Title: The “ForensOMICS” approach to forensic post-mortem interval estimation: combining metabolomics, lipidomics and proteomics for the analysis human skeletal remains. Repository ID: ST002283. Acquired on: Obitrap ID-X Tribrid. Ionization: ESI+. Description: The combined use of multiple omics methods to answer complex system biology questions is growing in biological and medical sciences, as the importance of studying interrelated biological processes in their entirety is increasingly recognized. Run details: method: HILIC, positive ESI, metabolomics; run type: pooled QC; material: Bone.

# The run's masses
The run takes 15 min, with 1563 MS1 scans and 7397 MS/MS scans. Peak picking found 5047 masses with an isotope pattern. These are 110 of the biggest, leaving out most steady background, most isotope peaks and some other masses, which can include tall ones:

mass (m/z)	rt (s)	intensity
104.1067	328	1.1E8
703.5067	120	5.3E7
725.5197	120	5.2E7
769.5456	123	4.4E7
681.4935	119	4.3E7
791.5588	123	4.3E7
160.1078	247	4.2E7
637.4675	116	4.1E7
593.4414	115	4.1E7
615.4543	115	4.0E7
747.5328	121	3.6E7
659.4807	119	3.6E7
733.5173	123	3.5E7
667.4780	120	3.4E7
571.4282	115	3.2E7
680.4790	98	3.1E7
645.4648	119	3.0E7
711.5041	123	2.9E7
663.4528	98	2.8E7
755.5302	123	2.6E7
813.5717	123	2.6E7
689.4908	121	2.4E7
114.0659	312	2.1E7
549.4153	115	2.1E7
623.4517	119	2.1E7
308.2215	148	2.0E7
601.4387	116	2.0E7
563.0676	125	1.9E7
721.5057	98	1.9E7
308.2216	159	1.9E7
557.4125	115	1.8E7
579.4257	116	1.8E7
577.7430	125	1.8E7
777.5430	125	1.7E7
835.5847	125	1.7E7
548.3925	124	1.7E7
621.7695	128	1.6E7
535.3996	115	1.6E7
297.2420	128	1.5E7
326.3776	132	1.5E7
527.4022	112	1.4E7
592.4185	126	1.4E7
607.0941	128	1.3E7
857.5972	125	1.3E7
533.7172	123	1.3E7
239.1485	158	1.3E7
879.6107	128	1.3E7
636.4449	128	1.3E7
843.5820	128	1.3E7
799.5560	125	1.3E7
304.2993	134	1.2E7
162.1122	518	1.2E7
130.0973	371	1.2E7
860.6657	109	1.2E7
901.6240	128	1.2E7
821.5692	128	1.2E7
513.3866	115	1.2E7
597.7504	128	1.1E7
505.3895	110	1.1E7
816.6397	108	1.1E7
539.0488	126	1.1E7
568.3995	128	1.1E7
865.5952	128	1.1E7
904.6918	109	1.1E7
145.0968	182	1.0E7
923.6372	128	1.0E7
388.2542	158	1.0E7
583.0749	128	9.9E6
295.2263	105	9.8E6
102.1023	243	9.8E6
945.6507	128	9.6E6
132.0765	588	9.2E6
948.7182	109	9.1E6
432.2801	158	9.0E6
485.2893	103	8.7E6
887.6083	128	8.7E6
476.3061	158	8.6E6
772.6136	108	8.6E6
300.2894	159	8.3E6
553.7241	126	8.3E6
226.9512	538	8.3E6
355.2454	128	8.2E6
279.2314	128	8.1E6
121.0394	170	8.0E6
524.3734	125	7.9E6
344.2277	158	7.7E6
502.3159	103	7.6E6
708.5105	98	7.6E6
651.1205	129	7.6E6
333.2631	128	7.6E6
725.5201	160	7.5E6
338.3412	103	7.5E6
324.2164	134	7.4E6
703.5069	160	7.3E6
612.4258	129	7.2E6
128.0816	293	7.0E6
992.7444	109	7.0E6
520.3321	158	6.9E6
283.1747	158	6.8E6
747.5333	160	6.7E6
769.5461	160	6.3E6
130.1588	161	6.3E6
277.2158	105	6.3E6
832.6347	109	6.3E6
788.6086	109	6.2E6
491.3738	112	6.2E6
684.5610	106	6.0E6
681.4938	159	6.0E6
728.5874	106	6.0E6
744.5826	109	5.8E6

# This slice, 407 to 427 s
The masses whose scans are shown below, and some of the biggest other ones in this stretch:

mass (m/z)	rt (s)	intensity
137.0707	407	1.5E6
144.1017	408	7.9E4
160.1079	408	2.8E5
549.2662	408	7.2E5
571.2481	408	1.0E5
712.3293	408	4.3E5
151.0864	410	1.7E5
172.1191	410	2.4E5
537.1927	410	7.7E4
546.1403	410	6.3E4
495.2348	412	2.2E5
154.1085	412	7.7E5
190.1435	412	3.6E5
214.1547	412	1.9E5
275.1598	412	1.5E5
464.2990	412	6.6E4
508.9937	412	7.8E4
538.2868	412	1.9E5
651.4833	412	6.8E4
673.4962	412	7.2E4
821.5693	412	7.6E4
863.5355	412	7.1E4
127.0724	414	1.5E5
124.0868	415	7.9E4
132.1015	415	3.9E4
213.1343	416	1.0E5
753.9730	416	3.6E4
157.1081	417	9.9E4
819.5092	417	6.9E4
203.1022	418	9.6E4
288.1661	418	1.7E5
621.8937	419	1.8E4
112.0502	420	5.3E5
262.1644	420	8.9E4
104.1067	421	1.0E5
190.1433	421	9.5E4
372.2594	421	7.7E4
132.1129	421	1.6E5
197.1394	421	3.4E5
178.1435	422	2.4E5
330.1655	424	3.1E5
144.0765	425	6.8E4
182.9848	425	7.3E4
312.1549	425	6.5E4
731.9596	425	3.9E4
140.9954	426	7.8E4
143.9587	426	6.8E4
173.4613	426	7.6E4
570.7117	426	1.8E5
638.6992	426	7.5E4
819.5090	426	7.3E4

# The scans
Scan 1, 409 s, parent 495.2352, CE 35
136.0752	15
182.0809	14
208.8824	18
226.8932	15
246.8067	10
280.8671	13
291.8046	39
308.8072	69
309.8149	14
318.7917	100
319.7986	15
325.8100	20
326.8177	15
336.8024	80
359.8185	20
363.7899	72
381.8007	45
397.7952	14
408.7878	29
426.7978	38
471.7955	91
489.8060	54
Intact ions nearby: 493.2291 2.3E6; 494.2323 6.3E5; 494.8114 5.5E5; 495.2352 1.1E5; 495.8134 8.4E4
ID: No formula scored well. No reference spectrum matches. The spectrum may be mixed.

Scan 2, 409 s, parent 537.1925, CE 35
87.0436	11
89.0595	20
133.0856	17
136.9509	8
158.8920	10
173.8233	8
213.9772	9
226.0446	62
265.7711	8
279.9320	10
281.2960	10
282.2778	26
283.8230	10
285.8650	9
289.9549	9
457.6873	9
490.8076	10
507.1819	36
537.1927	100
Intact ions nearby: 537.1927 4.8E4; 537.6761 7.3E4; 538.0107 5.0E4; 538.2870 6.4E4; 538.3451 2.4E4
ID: Neutral losses: CH2O to 507.1819. No formula scored well. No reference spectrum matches. The spectrum may be mixed.

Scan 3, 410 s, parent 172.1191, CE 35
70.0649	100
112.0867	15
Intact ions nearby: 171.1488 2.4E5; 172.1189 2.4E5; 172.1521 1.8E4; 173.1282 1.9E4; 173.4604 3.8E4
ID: Ion C6H14N5O+, likely [M+H]+ of C6H13N5O; structure open. Estimated probability 0.86.
Assigned peaks: 70.0649 C4H8N+; 112.0867 C5H10N3+ (loss of CH4N2O)

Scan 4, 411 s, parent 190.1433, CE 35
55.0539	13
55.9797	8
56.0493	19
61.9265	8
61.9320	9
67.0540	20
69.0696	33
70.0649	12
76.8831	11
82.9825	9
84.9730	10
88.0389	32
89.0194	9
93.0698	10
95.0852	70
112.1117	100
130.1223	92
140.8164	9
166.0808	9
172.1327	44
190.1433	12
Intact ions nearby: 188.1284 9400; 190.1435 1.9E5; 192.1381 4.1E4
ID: Ion C9H20NO3+, likely [M+H]+ of C9H19NO3; structure open. Estimated probability 0.93.
Assigned peaks: 55.0539 C4H7+; 56.0493 C3H6N+; 67.0540 C5H7+; 69.0696 C5H9+; 70.0649 C4H8N+; 88.0389 C3H6NO2+; 93.0698 C7H9+; 95.0852 C7H11+; 112.1117 C7H14N+ (loss of C2H6O3); 130.1223 C7H16NO+ (loss of C2H4O2); 172.1327 C9H18NO2+ (loss of H2O); 190.1433 precursor
Candidates for C9H19NO3 [M+H]+, with the chance of each: CCCCCC(O)C(N)CC(=O)O (in silico): 19%; CCCCC(O)CC(N)CC(=O)O (in silico): 3%; something else: 78%

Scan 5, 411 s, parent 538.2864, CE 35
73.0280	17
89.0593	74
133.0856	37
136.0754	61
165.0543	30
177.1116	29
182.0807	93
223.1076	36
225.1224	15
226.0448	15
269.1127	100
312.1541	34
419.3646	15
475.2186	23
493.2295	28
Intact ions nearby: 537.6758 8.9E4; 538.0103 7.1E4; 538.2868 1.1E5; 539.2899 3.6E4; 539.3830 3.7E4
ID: Ion C25H40N5O8+, likely [M+NH4]+ of C25H36N4O8; structure open. Estimated probability 0.83. The spectrum may be mixed.
Assigned peaks: 73.0280 C3H5O2+; 89.0593 C4H9O2+; 133.0856 C6H13O3+; 136.0754 C8H10NO+; 165.0543 C9H9O3+; 177.1116 C8H17O4+; 182.0807 C9H12NO3+; 223.1076 C11H15N2O3+; 225.1224 C11H17N2O3+; 226.0448 C8H8N3O5+; 269.1127 C12H17N2O5+; 312.1541 C14H22N3O5+

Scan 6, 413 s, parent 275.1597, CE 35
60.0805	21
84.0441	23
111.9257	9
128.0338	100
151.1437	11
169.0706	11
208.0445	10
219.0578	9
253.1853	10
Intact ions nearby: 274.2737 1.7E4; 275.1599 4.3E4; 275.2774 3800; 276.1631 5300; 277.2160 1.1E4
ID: Tentative composition C12H23N2O5+. Estimated probability 0.81.
Assigned peaks: 60.0805 C3H10N+; 84.0441 C4H6NO+; 128.0338 C5H6NO3+

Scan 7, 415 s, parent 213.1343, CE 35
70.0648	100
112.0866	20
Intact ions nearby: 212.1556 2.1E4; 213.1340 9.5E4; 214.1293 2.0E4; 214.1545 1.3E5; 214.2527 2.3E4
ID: Tentative composition C9H17N4O2+. Estimated probability 0.89.
Assigned peaks: 70.0648 C4H8N+; 112.0866 C5H10N3+
Candidates for C9H16N4O2 [M+H]+, with the chance of each: prop-2-ynyl 2-amino-5-(diaminomethylideneamino)pentanoate, C#CCOC(=O)C(N)CCCN=C(N)N: 8%; C#CCNC(CCCN=C(N)N)C(=O)O: 3%; something else: 89%

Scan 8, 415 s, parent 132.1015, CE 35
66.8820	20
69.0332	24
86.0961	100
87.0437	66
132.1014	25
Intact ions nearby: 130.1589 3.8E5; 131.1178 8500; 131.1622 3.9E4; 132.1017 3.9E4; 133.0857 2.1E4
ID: Ion C6H14NO2+, likely [M+H]+ of C6H13NO2; structure open. Estimated probability 0.74.
Assigned peaks: 69.0332 C4H5O+; 86.0961 C5H12N+ (loss of CH2O2); 87.0437 C4H7O2+ (loss of C2H7N); 132.1014 precursor
Candidates for C6H13NO2 [M+H]+, with the chance of each: 2-(ethylamino)-2-methylpropanoic acid, CCNC(C)(C)C(=O)O: 14%; something else: 86%

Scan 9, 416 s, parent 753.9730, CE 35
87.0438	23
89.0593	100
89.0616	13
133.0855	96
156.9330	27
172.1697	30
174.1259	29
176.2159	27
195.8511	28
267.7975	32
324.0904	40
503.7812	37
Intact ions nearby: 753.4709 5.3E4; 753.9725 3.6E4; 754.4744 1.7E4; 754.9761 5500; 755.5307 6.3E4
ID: No formula scored well. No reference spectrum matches. The spectrum may be mixed.

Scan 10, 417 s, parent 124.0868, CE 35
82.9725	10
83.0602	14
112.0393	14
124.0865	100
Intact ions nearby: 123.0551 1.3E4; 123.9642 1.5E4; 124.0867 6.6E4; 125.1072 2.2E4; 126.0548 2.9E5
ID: Tentative composition C6H10N3+.

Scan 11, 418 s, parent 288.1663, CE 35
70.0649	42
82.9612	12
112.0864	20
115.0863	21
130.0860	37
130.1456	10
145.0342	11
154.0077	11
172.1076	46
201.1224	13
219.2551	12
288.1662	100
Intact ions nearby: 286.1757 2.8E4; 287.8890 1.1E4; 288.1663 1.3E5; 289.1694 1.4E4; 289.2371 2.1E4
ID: Ion C11H22N5O4+, likely [M+H]+ of C11H21N5O4; structure open. A better scan would help confirm this. Estimated probability 0.90.
Assigned peaks: 70.0649 C4H8N+; 112.0864 C5H10N3+; 115.0863 C5H11N2O+; 130.0860 C6H12NO2+; 172.1076 C7H14N3O2+; 201.1224 C9H17N2O3+ (loss of C2H5N3O); 288.1662 precursor

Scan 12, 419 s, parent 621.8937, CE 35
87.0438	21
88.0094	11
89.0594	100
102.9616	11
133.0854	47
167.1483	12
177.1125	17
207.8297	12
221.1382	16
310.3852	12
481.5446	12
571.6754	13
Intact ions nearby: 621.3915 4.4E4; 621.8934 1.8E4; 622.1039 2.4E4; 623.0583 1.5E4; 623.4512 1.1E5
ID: No formula scored well. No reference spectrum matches. The spectrum may be mixed.

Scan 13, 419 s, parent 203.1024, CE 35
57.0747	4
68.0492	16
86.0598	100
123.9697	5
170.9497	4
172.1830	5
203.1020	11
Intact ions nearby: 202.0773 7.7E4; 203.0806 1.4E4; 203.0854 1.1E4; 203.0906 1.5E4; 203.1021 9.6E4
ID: Ion formula C8H15N2O4+; adduct and structure open. Estimated probability 0.93.
Assigned peaks: 68.0492 C4H6N+; 86.0598 C4H8NO+; 203.1020 precursor
Candidates for C8H14N2O4 [M+H]+, with the chance of each: Hydroxyprolyl-Alanine, CC(NC(=O)C1CC(O)CN1)C(=O)O: 29%; H-Ala-Hyp-OH, CC(N)C(=O)N1CC(O)CC1C(=O)O: 14%; something else: 57%

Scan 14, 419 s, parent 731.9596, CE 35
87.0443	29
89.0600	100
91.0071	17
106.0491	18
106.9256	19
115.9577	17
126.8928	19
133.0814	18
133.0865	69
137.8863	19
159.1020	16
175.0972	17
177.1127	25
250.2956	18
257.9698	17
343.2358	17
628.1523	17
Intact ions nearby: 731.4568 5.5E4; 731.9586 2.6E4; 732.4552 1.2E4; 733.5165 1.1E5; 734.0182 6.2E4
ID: No formula scored well. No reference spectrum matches. The spectrum may be mixed.

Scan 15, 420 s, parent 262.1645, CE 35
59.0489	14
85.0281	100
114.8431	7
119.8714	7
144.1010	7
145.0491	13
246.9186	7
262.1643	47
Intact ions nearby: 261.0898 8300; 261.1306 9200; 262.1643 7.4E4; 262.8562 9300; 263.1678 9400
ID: Lipid: CAR 5:0;O (C12H23NO5, [M+H]+).
Assigned peaks: 59.0489 C3H7O+; 85.0281 C4H5O2+; 144.1010 C7H14NO2+; 145.0491 C6H9O4+; 262.1643 precursor

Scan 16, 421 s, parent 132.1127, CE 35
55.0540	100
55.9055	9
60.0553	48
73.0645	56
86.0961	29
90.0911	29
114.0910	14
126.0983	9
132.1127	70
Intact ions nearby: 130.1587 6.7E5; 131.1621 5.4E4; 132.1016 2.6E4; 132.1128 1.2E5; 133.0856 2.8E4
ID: Tentatively 4-Guanidino-1-butanol, N=C(N)NCCCCO (C5H13N3O, [M+H]+). Estimated probability 0.67.
Assigned peaks: 55.0540 C4H7+ (loss of CH7N3O); 73.0645 C4H9O+ (loss of CH5N3); 90.0911 C4H12NO+ (loss of CH2N2); 132.1127 precursor
Candidates for C5H13N3O [M+H]+, with the chance of each: 4-Guanidino-1-butanol, N=C(N)NCCCCO: 67%; something else: 33%

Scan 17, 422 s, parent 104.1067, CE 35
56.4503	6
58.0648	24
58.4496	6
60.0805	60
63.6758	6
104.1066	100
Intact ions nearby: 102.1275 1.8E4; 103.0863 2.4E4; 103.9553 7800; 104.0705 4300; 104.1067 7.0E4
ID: Tentatively Choline, C[N+](C)(C)CCO (C5H14NO, [M]+). Estimated probability 0.58.
Assigned peaks: 58.0648 C3H8N+ (loss of C2H6O); 60.0805 C3H10N+ (loss of C2H4O); 104.1066 precursor
Candidates for C5H14NO [M]+, with the chance of each: Choline, C[N+](C)(C)CCO: 58%; something else: 42%

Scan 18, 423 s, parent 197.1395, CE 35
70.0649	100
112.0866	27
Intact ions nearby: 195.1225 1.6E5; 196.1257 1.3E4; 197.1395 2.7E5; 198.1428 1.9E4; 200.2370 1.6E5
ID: Ion C9H17N4O+, likely [M+H]+ of C9H16N4O; structure open. Estimated probability 0.79.
Assigned peaks: 70.0649 C4H8N+; 112.0866 C5H10N3+ (loss of C4H7NO)

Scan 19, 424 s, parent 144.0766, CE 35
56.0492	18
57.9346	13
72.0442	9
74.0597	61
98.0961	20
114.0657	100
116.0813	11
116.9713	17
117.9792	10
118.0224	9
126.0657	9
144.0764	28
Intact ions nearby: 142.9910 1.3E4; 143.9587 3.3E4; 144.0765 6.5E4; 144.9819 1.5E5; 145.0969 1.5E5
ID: Ion C5H10N3O2+, likely [M+H]+ of C5H9N3O2; structure open. Estimated probability 0.88.
Assigned peaks: 56.0492 C3H6N+ (loss of C2H4N2O2); 72.0442 C3H6NO+ (loss of C2H4N2O); 74.0597 C3H8NO+ (loss of C2H2N2O); 114.0657 C4H8N3O+ (loss of CH2O); 116.0813 C4H10N3O+ (loss of CO); 126.0657 C5H8N3O+ (loss of H2O); 144.0764 precursor

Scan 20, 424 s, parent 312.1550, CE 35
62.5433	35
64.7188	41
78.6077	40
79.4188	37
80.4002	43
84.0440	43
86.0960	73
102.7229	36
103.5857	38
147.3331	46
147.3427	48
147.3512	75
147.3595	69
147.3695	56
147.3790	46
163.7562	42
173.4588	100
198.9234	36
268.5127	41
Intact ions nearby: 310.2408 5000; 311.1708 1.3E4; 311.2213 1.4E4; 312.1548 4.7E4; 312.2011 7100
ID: Tentative composition C14H22N3O5+. Some main peaks are unassigned, so the spectrum may be mixed.

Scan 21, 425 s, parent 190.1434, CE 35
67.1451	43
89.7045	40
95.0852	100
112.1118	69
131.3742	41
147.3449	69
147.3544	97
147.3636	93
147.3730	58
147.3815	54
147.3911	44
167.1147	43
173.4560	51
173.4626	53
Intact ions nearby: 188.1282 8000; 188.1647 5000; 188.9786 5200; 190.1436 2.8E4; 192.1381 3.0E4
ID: Ion formula C9H20NO3+; adduct and structure open. Some main peaks are unassigned, so the spectrum may be mixed.

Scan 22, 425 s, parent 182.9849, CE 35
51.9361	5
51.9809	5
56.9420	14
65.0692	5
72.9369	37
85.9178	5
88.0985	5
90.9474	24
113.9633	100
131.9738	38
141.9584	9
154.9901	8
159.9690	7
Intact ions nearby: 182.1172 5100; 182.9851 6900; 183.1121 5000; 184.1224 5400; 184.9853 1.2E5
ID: Reads as inorganic or metal-containing ion. Estimated probability 0.80.

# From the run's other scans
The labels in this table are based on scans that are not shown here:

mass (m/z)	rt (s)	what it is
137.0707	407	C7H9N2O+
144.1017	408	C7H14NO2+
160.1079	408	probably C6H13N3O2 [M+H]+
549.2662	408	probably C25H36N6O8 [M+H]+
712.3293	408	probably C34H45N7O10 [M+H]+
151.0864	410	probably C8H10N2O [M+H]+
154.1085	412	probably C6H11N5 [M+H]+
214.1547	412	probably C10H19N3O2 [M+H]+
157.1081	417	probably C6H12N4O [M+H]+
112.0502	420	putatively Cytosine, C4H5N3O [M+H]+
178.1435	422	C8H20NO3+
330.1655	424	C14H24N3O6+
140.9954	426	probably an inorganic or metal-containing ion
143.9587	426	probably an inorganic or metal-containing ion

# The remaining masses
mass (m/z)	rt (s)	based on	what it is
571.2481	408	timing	probably [M+Na]+ of the molecule that gives 549.2662 (C25H36N6O8)
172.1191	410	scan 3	probably C6H13N5O [M+H]+
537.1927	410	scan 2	unknown
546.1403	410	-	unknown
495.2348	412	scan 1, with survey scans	probably an isotope peak of 493.2291
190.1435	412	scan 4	probably C9H19NO3 [M+H]+
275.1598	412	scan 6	tentatively C12H23N2O5+
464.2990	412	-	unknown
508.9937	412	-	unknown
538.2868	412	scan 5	probably C25H36N4O8 [M+NH4]+ (the spectrum may be mixed)
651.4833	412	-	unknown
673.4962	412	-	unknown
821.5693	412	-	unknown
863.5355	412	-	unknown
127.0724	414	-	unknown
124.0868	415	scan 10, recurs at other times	tentatively C6H10N3+ (perhaps background, or a peak's tail)
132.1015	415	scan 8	probably C6H13NO2 [M+H]+
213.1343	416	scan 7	tentatively C9H17N4O2+
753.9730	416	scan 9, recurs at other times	unknown (perhaps background, or a peak's tail)
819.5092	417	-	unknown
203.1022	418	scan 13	C8H15N2O4+
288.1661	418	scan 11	probably C11H21N5O4 [M+H]+
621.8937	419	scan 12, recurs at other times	unknown (perhaps background, or a peak's tail)
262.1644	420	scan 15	CAR 5:0;O, C12H23NO5 [M+H]+
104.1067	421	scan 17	tentatively Choline, C5H14NO [M]+
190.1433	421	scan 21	probably C9H20NO3+ (the spectrum may be mixed)
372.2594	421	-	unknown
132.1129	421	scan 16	tentatively 4-Guanidino-1-butanol, C5H13N3O [M+H]+
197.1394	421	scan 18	probably C9H16N4O [M+H]+
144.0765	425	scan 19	probably C5H9N3O2 [M+H]+
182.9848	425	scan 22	probably an inorganic or metal-containing ion
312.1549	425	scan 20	tentatively C14H22N3O5+ (the spectrum may be mixed)
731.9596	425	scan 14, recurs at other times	unknown (perhaps background, or a peak's tail)
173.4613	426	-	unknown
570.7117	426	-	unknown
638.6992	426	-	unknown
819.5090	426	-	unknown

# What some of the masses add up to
- At 408 s, 2 masses probably come from one molecule, C25H36N6O8: 549.2662 [M+H]+ and 571.2481 [M+Na]+.